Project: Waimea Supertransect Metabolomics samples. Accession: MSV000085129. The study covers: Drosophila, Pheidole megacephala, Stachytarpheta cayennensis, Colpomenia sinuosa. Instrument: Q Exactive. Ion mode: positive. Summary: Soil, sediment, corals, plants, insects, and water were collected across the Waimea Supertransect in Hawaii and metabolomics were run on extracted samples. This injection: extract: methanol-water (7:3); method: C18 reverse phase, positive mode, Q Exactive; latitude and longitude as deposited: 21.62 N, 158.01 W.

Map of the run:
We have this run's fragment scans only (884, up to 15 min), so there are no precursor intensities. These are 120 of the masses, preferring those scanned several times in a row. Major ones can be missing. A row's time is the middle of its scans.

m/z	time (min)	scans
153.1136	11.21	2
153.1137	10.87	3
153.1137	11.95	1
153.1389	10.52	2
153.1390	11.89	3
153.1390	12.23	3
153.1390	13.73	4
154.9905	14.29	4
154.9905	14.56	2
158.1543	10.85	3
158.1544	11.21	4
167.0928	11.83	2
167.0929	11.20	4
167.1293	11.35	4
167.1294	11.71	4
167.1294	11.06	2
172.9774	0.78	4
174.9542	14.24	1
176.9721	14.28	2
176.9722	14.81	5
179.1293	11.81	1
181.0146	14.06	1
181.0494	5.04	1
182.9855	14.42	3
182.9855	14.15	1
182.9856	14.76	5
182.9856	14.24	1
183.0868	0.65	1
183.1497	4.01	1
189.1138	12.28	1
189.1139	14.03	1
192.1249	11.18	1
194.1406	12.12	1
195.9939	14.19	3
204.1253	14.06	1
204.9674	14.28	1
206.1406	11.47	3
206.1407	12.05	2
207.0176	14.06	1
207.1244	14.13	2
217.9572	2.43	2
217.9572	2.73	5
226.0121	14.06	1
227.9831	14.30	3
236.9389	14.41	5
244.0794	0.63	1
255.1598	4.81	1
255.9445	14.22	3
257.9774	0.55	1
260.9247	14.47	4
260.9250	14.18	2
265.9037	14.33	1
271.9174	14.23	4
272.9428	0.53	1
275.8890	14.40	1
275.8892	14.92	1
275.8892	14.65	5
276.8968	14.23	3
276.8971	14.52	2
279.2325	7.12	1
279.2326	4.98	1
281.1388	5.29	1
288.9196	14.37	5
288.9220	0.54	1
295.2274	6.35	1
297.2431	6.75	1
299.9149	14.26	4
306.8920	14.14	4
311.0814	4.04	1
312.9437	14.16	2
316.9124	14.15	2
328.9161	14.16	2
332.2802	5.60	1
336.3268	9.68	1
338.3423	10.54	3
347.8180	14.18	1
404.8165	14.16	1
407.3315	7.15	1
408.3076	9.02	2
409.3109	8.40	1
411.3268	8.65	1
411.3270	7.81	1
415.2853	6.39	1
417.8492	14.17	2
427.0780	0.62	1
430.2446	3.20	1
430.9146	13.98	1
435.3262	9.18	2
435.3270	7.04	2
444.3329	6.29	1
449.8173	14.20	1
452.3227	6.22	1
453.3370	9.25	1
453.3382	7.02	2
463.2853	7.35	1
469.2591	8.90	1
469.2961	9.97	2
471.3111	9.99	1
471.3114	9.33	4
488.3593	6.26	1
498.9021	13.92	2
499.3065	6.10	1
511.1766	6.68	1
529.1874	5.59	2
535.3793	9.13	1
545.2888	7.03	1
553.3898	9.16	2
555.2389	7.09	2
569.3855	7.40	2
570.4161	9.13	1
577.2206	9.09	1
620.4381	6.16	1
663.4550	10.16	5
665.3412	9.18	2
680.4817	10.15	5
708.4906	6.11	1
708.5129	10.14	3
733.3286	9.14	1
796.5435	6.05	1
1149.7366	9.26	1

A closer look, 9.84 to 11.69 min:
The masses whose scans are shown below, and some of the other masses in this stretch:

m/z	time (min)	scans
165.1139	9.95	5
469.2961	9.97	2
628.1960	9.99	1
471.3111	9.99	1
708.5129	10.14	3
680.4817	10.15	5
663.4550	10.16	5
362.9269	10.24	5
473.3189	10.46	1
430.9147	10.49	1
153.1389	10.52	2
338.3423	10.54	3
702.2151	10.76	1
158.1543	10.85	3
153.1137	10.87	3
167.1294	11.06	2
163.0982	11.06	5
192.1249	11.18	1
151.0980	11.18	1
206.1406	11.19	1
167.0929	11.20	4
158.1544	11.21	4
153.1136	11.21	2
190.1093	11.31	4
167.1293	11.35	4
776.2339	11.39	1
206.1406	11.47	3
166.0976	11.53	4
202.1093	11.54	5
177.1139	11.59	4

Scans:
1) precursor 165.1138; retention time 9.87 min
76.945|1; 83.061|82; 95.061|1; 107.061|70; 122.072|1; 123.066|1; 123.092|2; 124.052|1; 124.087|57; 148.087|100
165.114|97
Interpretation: Composition C8H13N4+; not identified further.
Assigned peaks:
83.061: C4H7N2+ (C4H6N2 lost)
107.061: C6H7N2+ (C2H6N2 lost)
124.087: C6H10N3+ (C2H3N lost)
148.087: C8H10N3+ (NH3 lost)
165.114: C8H13N4+ (precursor)

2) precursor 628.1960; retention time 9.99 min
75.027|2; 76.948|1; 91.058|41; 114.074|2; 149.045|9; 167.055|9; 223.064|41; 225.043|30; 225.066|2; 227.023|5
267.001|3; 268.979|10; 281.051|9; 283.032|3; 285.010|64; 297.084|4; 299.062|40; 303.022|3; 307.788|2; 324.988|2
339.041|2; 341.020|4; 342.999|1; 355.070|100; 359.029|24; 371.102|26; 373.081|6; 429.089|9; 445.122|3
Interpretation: Likely siloxane background ion.

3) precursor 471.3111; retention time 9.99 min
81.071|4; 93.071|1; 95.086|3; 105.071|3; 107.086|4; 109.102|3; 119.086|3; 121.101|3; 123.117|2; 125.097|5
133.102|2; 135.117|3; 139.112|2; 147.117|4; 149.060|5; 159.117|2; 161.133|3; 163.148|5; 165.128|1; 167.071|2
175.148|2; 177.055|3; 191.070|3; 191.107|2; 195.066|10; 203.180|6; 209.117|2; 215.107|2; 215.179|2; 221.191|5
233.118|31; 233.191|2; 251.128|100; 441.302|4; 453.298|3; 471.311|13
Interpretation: Composition C29H43O5+; not identified further.
Assigned peaks:
125.097: C8H13O+
147.117: C11H15+
149.060: C9H9O2+
163.148: C12H19+
195.066: C10H11O4+
203.180: C15H23+
221.191: C15H25O+
233.118: C14H17O3+
251.128: C14H19O4+
471.311: C29H43O5+ (precursor)

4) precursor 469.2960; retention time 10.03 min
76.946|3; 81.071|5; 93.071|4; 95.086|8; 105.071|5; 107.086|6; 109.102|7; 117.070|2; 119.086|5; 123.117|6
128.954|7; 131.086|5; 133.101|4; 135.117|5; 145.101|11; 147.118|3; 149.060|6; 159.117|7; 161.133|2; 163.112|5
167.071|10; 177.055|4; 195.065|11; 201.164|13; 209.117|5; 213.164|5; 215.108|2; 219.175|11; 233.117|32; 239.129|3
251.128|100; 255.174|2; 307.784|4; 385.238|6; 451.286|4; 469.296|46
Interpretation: Composition C29H41O5+; not identified further.
Assigned peaks:
81.071: C6H9+
95.086: C7H11+
105.071: C8H9+
107.086: C8H11+
109.102: C8H13+
119.086: C9H11+
123.117: C9H15+
131.086: C10H11+
133.101: C10H13+
135.117: C10H15+
145.101: C11H13+
149.060: C9H9O2+
159.117: C12H15+
163.112: C11H15O+
167.071: C9H11O3+
195.065: C10H11O4+
201.164: C15H21+
209.117: C12H17O3+
213.164: C16H21+
219.175: C15H23O+
233.117: C14H17O3+
251.128: C14H19O4+
385.238: C24H33O4+ (C5H8O lost)
451.286: C29H39O4+ (H2O lost)
469.296: C29H41O5+ (precursor)

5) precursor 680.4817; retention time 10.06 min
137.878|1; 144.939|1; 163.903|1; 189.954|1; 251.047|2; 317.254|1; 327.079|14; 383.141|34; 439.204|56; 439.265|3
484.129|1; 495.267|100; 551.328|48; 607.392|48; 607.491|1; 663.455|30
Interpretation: Likely Tris(2,4-di-tert-butylphenyl)phosphate, CC(C)(C)c1ccc(OP(=O)(Oc2ccc(C(C)(C)C)cc2C(C)(C)C)Oc2ccc(C(C)(C)C)cc2C(C)(C)C)c(C(C)(C)C)c1 (C42H63O4P, [M+NH4]+). Likely class: Organic phosphoric acids and derivatives.
Assigned peaks:
327.079: C18H16O4P+
383.141: C22H24O4P+
439.204: C26H32O4P+
495.267: C30H40O4P+
607.392: C38H56O4P+ (C4H11N lost)
663.455: C42H64O4P+ (NH3 lost)
Candidates for C42H63O4P [M+NH4]+, with the chance of each:
Tris(2,4-di-tert-butylphenyl)phosphate, CC(C)(C)c1ccc(OP(=O)(Oc2ccc(C(C)(C)C)cc2C(C)(C)C)Oc2ccc(C(C)(C)C)cc2C(C)(C)C)c(C(C)(C)C)c1, p=0.84
other, p=0.16

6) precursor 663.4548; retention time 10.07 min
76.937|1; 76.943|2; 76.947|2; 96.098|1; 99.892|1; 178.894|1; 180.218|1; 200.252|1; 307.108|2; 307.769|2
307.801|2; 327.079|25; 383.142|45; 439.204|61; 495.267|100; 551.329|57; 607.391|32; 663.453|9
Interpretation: Comes out with scan 5, and the two masses fit one molecule, C42H63O4P, as [M+NH4]+ there and [M+H]+ here. Tris(2,4-di-tert-butylphenyl)phosphate, C42H63O4P, [M+H]+, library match (level 2). SMILES CC(C)(C)c1ccc(OP(=O)(Oc2ccc(C(C)(C)C)cc2C(C)(C)C)Oc2ccc(C(C)(C)C)cc2C(C)(C)C)c(C(C)(C)C)c1. (Organic phosphoric acids and derivatives).
Assigned peaks:
383.142: C22H24O4P+
439.204: C26H32O4P+
495.267: C30H40O4P+
551.329: C34H48O4P+
607.391: C38H56O4P+ (C4H8 lost)
663.453: C42H64O4P+ (precursor)

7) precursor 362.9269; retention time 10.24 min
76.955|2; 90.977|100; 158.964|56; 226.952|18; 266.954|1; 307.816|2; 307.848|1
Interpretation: Likely salt cluster ion.

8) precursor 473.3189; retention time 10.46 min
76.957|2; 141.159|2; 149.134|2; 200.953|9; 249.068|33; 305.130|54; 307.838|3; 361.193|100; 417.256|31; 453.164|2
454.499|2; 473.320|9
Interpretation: C29H46O3P+; most likely C29H45O3P as [M+H]+. No structure assigned. Likely class: Benzene and substituted derivatives.
Assigned peaks:
249.068: C13H14O3P+
305.130: C17H22O3P+
361.193: C21H30O3P+
417.256: C25H38O3P+ (C4H8 lost)
473.320: C29H46O3P+ (precursor)
Candidates for C29H45O3P [M+H]+, with the chance of each:
CC(C)(C)c1ccc(OP(C)(=O)Oc2ccc(C(C)(C)C)cc2C(C)(C)C)c(C(C)(C)C)c1, p=0.25
bis(2,4-ditert-butylphenyl) methyl phosphite, COP(Oc1ccc(C(C)(C)C)cc1C(C)(C)C)Oc1ccc(C(C)(C)C)cc1C(C)(C)C, p=0.14
Cc1cc(C(C)(C)C)c(OP(O)Oc2ccc(C(C)(C)C)cc2C(C)(C)C)c(C(C)(C)C)c1, p=0.11
other, p=0.50

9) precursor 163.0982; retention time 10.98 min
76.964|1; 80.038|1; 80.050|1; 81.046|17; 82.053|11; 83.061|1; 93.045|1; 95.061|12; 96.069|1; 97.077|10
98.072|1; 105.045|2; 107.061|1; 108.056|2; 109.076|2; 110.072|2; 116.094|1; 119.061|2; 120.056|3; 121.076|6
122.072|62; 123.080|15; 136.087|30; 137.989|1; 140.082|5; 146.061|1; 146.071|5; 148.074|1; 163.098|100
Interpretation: Composition C8H11N4+; not identified further.
Assigned peaks:
81.046: C4H5N2+ (C4H6N2 lost)
95.061: C5H7N2+ (C3H4N2 lost)
97.077: C5H9N2+ (C3H2N2 lost)
120.056: C6H6N3+ (C2H5N lost)
121.076: C7H9N2+ (CH2N2 lost)
122.072: C6H8N3+ (C2H3N lost)
123.080: C6H9N3+•
136.087: C7H10N3+ (HCN lost)
146.071: C8H8N3+ (NH3 lost)
163.098: C8H11N4+ (precursor)

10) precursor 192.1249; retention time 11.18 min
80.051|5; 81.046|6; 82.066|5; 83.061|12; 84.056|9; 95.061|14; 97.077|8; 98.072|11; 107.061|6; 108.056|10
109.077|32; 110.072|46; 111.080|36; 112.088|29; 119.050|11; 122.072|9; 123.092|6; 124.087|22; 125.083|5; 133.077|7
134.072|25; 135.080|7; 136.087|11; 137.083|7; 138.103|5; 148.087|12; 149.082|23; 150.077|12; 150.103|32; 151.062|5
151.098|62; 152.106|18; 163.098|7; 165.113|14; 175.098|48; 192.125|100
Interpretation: Composition C9H14N5+; not identified further.
Assigned peaks:
80.051: C5H6N+
81.046: C4H5N2+
82.066: C5H8N+
83.061: C4H7N2+
84.056: C3H6N3+
95.061: C5H7N2+ (C4H7N3 lost)
97.077: C5H9N2+ (C4H5N3 lost)
98.072: C4H8N3+ (C5H6N2 lost)
107.061: C6H7N2+ (C3H7N3 lost)
108.056: C5H6N3+ (C4H8N2 lost)
109.077: C6H9N2+ (C3H5N3 lost)
110.072: C5H8N3+ (C4H6N2 lost)
112.088: C5H10N3+ (C4H4N2 lost)
122.072: C6H8N3+ (C3H6N2 lost)
123.092: C7H11N2+ (C2H3N3 lost)
124.087: C6H10N3+ (C3H4N2 lost)
125.083: C5H9N4+ (C4H5N lost)
133.077: C8H9N2+ (CH5N3 lost)
134.072: C7H8N3+ (C2H6N2 lost)
135.080: C7H9N3+•
136.087: C7H10N3+ (C2H4N2 lost)
137.083: C6H9N4+ (C3H5N lost)
138.103: C7H12N3+ (C2H2N2 lost)
148.087: C8H10N3+ (CH4N2 lost)
149.082: C7H9N4+ (C2H5N lost)
150.103: C8H12N3+ (CH2N2 lost)
151.098: C7H11N4+ (C2H3N lost)
152.106: C7H12N4+•
163.098: C8H11N4+ (CH3N lost)
165.113: C8H13N4+ (HCN lost)
175.098: C9H11N4+ (NH3 lost)
192.125: C9H14N5+ (precursor)

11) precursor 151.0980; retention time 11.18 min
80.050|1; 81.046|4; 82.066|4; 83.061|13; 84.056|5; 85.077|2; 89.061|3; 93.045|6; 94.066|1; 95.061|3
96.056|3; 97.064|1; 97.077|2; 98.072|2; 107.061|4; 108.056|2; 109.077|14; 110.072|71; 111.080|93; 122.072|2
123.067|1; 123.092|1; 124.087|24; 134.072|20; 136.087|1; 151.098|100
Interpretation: Composition C7H11N4+; not identified further.
Assigned peaks:
81.046: C4H5N2+ (C3H6N2 lost)
83.061: C4H7N2+ (C3H4N2 lost)
84.056: C3H6N3+ (C4H5N lost)
93.045: C5H5N2+ (C2H6N2 lost)
107.061: C6H7N2+ (CH4N2 lost)
109.077: C6H9N2+ (CH2N2 lost)
110.072: C5H8N3+ (C2H3N lost)
124.087: C6H10N3+ (HCN lost)
134.072: C7H8N3+ (NH3 lost)
151.098: C7H11N4+ (precursor)

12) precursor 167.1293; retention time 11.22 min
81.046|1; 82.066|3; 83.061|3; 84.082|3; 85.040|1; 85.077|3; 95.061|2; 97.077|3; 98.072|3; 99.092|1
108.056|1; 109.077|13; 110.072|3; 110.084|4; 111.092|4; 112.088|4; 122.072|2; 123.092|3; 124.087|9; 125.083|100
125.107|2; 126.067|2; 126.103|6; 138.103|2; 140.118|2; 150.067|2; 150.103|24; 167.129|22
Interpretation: C8H15N4+; most likely C8H14N4 as [M+H]+. No structure assigned.
Assigned peaks:
109.077: C6H9N2+ (C2H6N2 lost)
111.092: C6H11N2+ (C2H4N2 lost)
124.087: C6H10N3+ (C2H5N lost)
125.083: C5H9N4+ (C3H6 lost)
126.103: C6H12N3+ (C2H3N lost)
150.103: C8H12N3+ (NH3 lost)
167.129: C8H15N4+ (precursor)

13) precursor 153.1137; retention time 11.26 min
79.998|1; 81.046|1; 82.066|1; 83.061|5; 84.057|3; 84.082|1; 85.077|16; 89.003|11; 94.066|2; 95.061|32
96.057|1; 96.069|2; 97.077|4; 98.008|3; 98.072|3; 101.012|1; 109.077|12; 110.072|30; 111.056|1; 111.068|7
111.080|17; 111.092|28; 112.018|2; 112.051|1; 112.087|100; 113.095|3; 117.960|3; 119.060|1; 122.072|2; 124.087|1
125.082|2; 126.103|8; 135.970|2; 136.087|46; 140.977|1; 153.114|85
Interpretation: Composition C7H13N4+; not identified further.
Assigned peaks:
83.061: C4H7N2+ (C3H6N2 lost)
85.077: C4H9N2+ (C3H4N2 lost)
95.061: C5H7N2+ (C2H6N2 lost)
97.077: C5H9N2+ (C2H4N2 lost)
109.077: C6H9N2+ (CH4N2 lost)
110.072: C5H8N3+ (C2H5N lost)
111.068: C4H7N4+ (C3H6 lost)
111.092: C6H11N2+ (CH2N2 lost)
112.087: C5H10N3+ (C2H3N lost)
126.103: C6H12N3+ (HCN lost)
136.087: C7H10N3+ (NH3 lost)
153.114: C7H13N4+ (precursor)

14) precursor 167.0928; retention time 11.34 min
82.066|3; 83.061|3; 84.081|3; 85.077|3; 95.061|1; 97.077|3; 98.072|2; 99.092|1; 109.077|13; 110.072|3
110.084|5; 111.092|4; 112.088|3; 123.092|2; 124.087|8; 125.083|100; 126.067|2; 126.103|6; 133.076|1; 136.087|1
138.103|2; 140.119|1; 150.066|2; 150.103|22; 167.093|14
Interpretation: C7H11N4O+; most likely C7H10N4O as [M+H]+. No structure assigned. Likely class: Organonitrogen compounds.
Assigned peaks:
109.077: C6H9N2+ (CH2N2O lost)
111.092: C6H11N2+ (CN2O lost)
124.087: C6H10N3+ (HNCO lost)
125.083: C5H9N4+ (C2H2O lost)
167.093: C7H11N4O+ (precursor)
Candidates for C7H10N4O [M+H]+, with the chance of each:
CC(=O)Nc1nc(C)nc(C)n1 (in silico), p=0.09
CC(=O)Nc1nnc(C)c(C)n1 (in silico), p=0.05
N-(4-amino-2-methylpyrimidin-5-yl)acetamide, CC(=O)Nc1cnc(C)nc1N, p=0.04
other, p=0.82

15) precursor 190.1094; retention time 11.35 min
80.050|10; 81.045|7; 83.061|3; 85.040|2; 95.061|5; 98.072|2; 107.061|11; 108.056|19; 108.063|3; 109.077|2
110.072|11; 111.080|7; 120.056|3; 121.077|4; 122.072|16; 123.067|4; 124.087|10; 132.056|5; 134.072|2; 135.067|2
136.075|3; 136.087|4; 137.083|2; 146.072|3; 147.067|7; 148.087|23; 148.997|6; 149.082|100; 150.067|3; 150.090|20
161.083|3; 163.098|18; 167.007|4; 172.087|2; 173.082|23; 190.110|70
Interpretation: Composition C9H12N5+; not identified further.
Assigned peaks:
80.050: C5H6N+
81.045: C4H5N2+
95.061: C5H7N2+ (C4H5N3 lost)
107.061: C6H7N2+ (C3H5N3 lost)
108.056: C5H6N3+ (C4H6N2 lost)
110.072: C5H8N3+ (C4H4N2 lost)
122.072: C6H8N3+ (C3H4N2 lost)
124.087: C6H10N3+ (C3H2N2 lost)
132.056: C7H6N3+ (C2H6N2 lost)
136.087: C7H10N3+ (C2H2N2 lost)
147.067: C7H7N4+ (C2H5N lost)
148.087: C8H10N3+ (CH2N2 lost)
149.082: C7H9N4+ (C2H3N lost)
150.090: C7H10N4+•
163.098: C8H11N4+ (HCN lost)
173.082: C9H9N4+ (NH3 lost)
190.110: C9H12N5+ (precursor)

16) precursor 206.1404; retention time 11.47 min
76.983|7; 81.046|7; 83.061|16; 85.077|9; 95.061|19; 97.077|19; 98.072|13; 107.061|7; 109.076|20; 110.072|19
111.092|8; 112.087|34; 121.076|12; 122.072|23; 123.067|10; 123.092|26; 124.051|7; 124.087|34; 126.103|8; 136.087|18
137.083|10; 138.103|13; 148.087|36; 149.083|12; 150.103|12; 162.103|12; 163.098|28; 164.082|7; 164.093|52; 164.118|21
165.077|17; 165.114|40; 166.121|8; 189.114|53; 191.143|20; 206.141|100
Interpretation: Composition C10H16N5+; not identified further.
Assigned peaks:
81.046: C4H5N2+
83.061: C4H7N2+
85.077: C4H9N2+
95.061: C5H7N2+
97.077: C5H9N2+
98.072: C4H8N3+
107.061: C6H7N2+ (C4H9N3 lost)
109.076: C6H9N2+ (C4H7N3 lost)
110.072: C5H8N3+ (C5H8N2 lost)
111.092: C6H11N2+ (C4H5N3 lost)
112.087: C5H10N3+ (C5H6N2 lost)
121.076: C7H9N2+ (C3H7N3 lost)
122.072: C6H8N3+ (C4H8N2 lost)
123.067: C5H7N4+ (C5H9N lost)
123.092: C7H11N2+ (C3H5N3 lost)
124.087: C6H10N3+ (C4H6N2 lost)
126.103: C6H12N3+ (C4H4N2 lost)
136.087: C7H10N3+ (C3H6N2 lost)
137.083: C6H9N4+ (C4H7N lost)
138.103: C7H12N3+ (C3H4N2 lost)
148.087: C8H10N3+ (C2H6N2 lost)
149.083: C7H9N4+ (C3H7N lost)
150.103: C8H12N3+ (C2H4N2 lost)
162.103: C9H12N3+ (CH4N2 lost)
163.098: C8H11N4+ (C2H5N lost)
164.093: C7H10N5+ (C3H6 lost)
164.118: C9H14N3+ (CH2N2 lost)
165.114: C8H13N4+ (C2H3N lost)
189.114: C10H13N4+ (NH3 lost)
206.141: C10H16N5+ (precursor)

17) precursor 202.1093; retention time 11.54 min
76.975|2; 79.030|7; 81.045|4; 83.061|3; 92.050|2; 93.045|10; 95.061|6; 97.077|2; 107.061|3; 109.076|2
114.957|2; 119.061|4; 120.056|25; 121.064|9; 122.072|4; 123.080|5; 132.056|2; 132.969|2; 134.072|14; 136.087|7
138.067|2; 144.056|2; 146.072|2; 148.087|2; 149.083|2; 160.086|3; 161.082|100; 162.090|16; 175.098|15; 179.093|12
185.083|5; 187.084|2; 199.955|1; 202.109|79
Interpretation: Composition C10H12N5+; not identified further.
Assigned peaks:
79.030: C4H3N2+
93.045: C5H5N2+
95.061: C5H7N2+
120.056: C6H6N3+ (C4H6N2 lost)
122.072: C6H8N3+ (C4H4N2 lost)
134.072: C7H8N3+ (C3H4N2 lost)
136.087: C7H10N3+ (C3H2N2 lost)
161.082: C8H9N4+ (C2H3N lost)
162.090: C8H10N4+•
175.098: C9H11N4+ (HCN lost)
185.083: C10H9N4+ (NH3 lost)
202.109: C10H12N5+ (precursor)

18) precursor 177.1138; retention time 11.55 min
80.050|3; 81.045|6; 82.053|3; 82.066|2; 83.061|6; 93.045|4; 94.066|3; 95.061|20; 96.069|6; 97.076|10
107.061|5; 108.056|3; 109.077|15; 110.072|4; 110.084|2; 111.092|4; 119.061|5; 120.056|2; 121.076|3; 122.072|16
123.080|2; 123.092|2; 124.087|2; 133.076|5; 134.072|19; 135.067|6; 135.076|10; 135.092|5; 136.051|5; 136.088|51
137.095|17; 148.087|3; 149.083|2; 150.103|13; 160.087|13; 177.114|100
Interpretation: Composition C9H13N4+; not identified further.
Assigned peaks:
80.050: C5H6N+ (C4H7N3 lost)
81.045: C4H5N2+ (C5H8N2 lost)
83.061: C4H7N2+ (C5H6N2 lost)
93.045: C5H5N2+ (C4H8N2 lost)
94.066: C6H8N+ (C3H5N3 lost)
95.061: C5H7N2+ (C4H6N2 lost)
97.076: C5H9N2+ (C4H4N2 lost)
107.061: C6H7N2+ (C3H6N2 lost)
108.056: C5H6N3+ (C4H7N lost)
109.077: C6H9N2+ (C3H4N2 lost)
110.072: C5H8N3+ (C4H5N lost)
111.092: C6H11N2+ (C3H2N2 lost)
119.061: C7H7N2+ (C2H6N2 lost)
120.056: C6H6N3+ (C3H7N lost)
121.076: C7H9N2+ (C2H4N2 lost)
122.072: C6H8N3+ (C3H5N lost)
123.092: C7H11N2+ (C2H2N2 lost)
124.087: C6H10N3+ (C3H3N lost)
133.076: C8H9N2+ (CH4N2 lost)
134.072: C7H8N3+ (C2H5N lost)
135.067: C6H7N4+ (C3H6 lost)
135.092: C8H11N2+ (CH2N2 lost)
136.088: C7H10N3+ (C2H3N lost)
137.095: C7H11N3+•
148.087: C8H10N3+ (CH3N lost)
149.083: C7H9N4+ (C2H4 lost)
150.103: C8H12N3+ (HCN lost)
160.087: C9H10N3+ (NH3 lost)
177.114: C9H13N4+ (precursor)

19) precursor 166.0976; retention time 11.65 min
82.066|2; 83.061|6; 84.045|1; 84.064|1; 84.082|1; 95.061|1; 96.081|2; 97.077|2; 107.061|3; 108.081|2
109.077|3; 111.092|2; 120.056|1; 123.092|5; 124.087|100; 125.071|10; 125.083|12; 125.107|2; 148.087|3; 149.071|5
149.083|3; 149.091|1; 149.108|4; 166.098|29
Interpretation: C8H12N3O+; most likely C8H11N3O as [M+H]+. No structure assigned.
Assigned peaks:
83.061: C4H7N2+ (C4H5NO lost)
123.092: C7H11N2+ (HNCO lost)
124.087: C6H10N3+ (C2H2O lost)
125.071: C6H9N2O+ (C2H3N lost)
149.071: C8H9N2O+ (NH3 lost)
166.098: C8H12N3O+ (precursor)
Candidates for C8H11N3O [M+H]+, with the chance of each:
N-(2,5-dimethylpyrimidin-4-yl)acetamide, CC(=O)Nc1nc(C)ncc1C (in silico), p=0.09
CC(=O)Nc1cnc(C)nc1C (in silico), p=0.04
CC(=O)Nc1nc(C)cnc1C (in silico), p=0.04
other, p=0.83

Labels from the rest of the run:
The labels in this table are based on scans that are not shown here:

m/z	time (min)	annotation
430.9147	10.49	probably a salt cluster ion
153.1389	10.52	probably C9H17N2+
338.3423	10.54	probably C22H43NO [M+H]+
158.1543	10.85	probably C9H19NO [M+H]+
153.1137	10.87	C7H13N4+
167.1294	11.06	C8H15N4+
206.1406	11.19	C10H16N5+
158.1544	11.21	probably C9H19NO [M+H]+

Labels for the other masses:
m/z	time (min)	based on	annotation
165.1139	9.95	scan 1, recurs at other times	C8H13N4+ (perhaps background, or a peak's tail)
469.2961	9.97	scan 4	C29H41O5+
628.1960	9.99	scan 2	probably a siloxane background ion
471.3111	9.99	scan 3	C29H43O5+
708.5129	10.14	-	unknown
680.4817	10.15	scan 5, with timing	probably [M+NH4]+ of the molecule that gives 663.4550 (putatively Tris(2,4-di-tert-butylphenyl)phosphate), usually a lab contaminant
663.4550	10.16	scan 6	putatively Tris(2,4-di-tert-butylphenyl)phosphate, C42H63O4P [M+H]+, usually a lab contaminant
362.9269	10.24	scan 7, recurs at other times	probably a salt cluster ion (perhaps background, or a peak's tail)
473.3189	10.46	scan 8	probably C29H45O3P [M+H]+
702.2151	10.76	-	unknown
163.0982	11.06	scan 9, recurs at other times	C8H11N4+ (perhaps background, or a peak's tail)
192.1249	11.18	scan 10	C9H14N5+
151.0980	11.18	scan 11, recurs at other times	C7H11N4+ (perhaps background, or a peak's tail)
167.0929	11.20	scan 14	probably C7H10N4O [M+H]+
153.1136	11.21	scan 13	C7H13N4+
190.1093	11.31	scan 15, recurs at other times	C9H12N5+ (perhaps background, or a peak's tail)
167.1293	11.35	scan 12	probably C8H14N4 [M+H]+
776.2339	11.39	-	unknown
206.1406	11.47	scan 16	C10H16N5+
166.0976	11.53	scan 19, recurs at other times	probably C8H11N3O [M+H]+ (perhaps background, or a peak's tail)
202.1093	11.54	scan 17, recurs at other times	C10H12N5+ (perhaps background, or a peak's tail)
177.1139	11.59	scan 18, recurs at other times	C9H13N4+ (perhaps background, or a peak's tail)

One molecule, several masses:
- At 10.16 min, 2 masses probably come from one molecule, putatively Tris(2,4-di-tert-butylphenyl)phosphate (C42H63O4P), usually a lab contaminant: 663.4550 [M+H]+ and 680.4817 [M+NH4]+.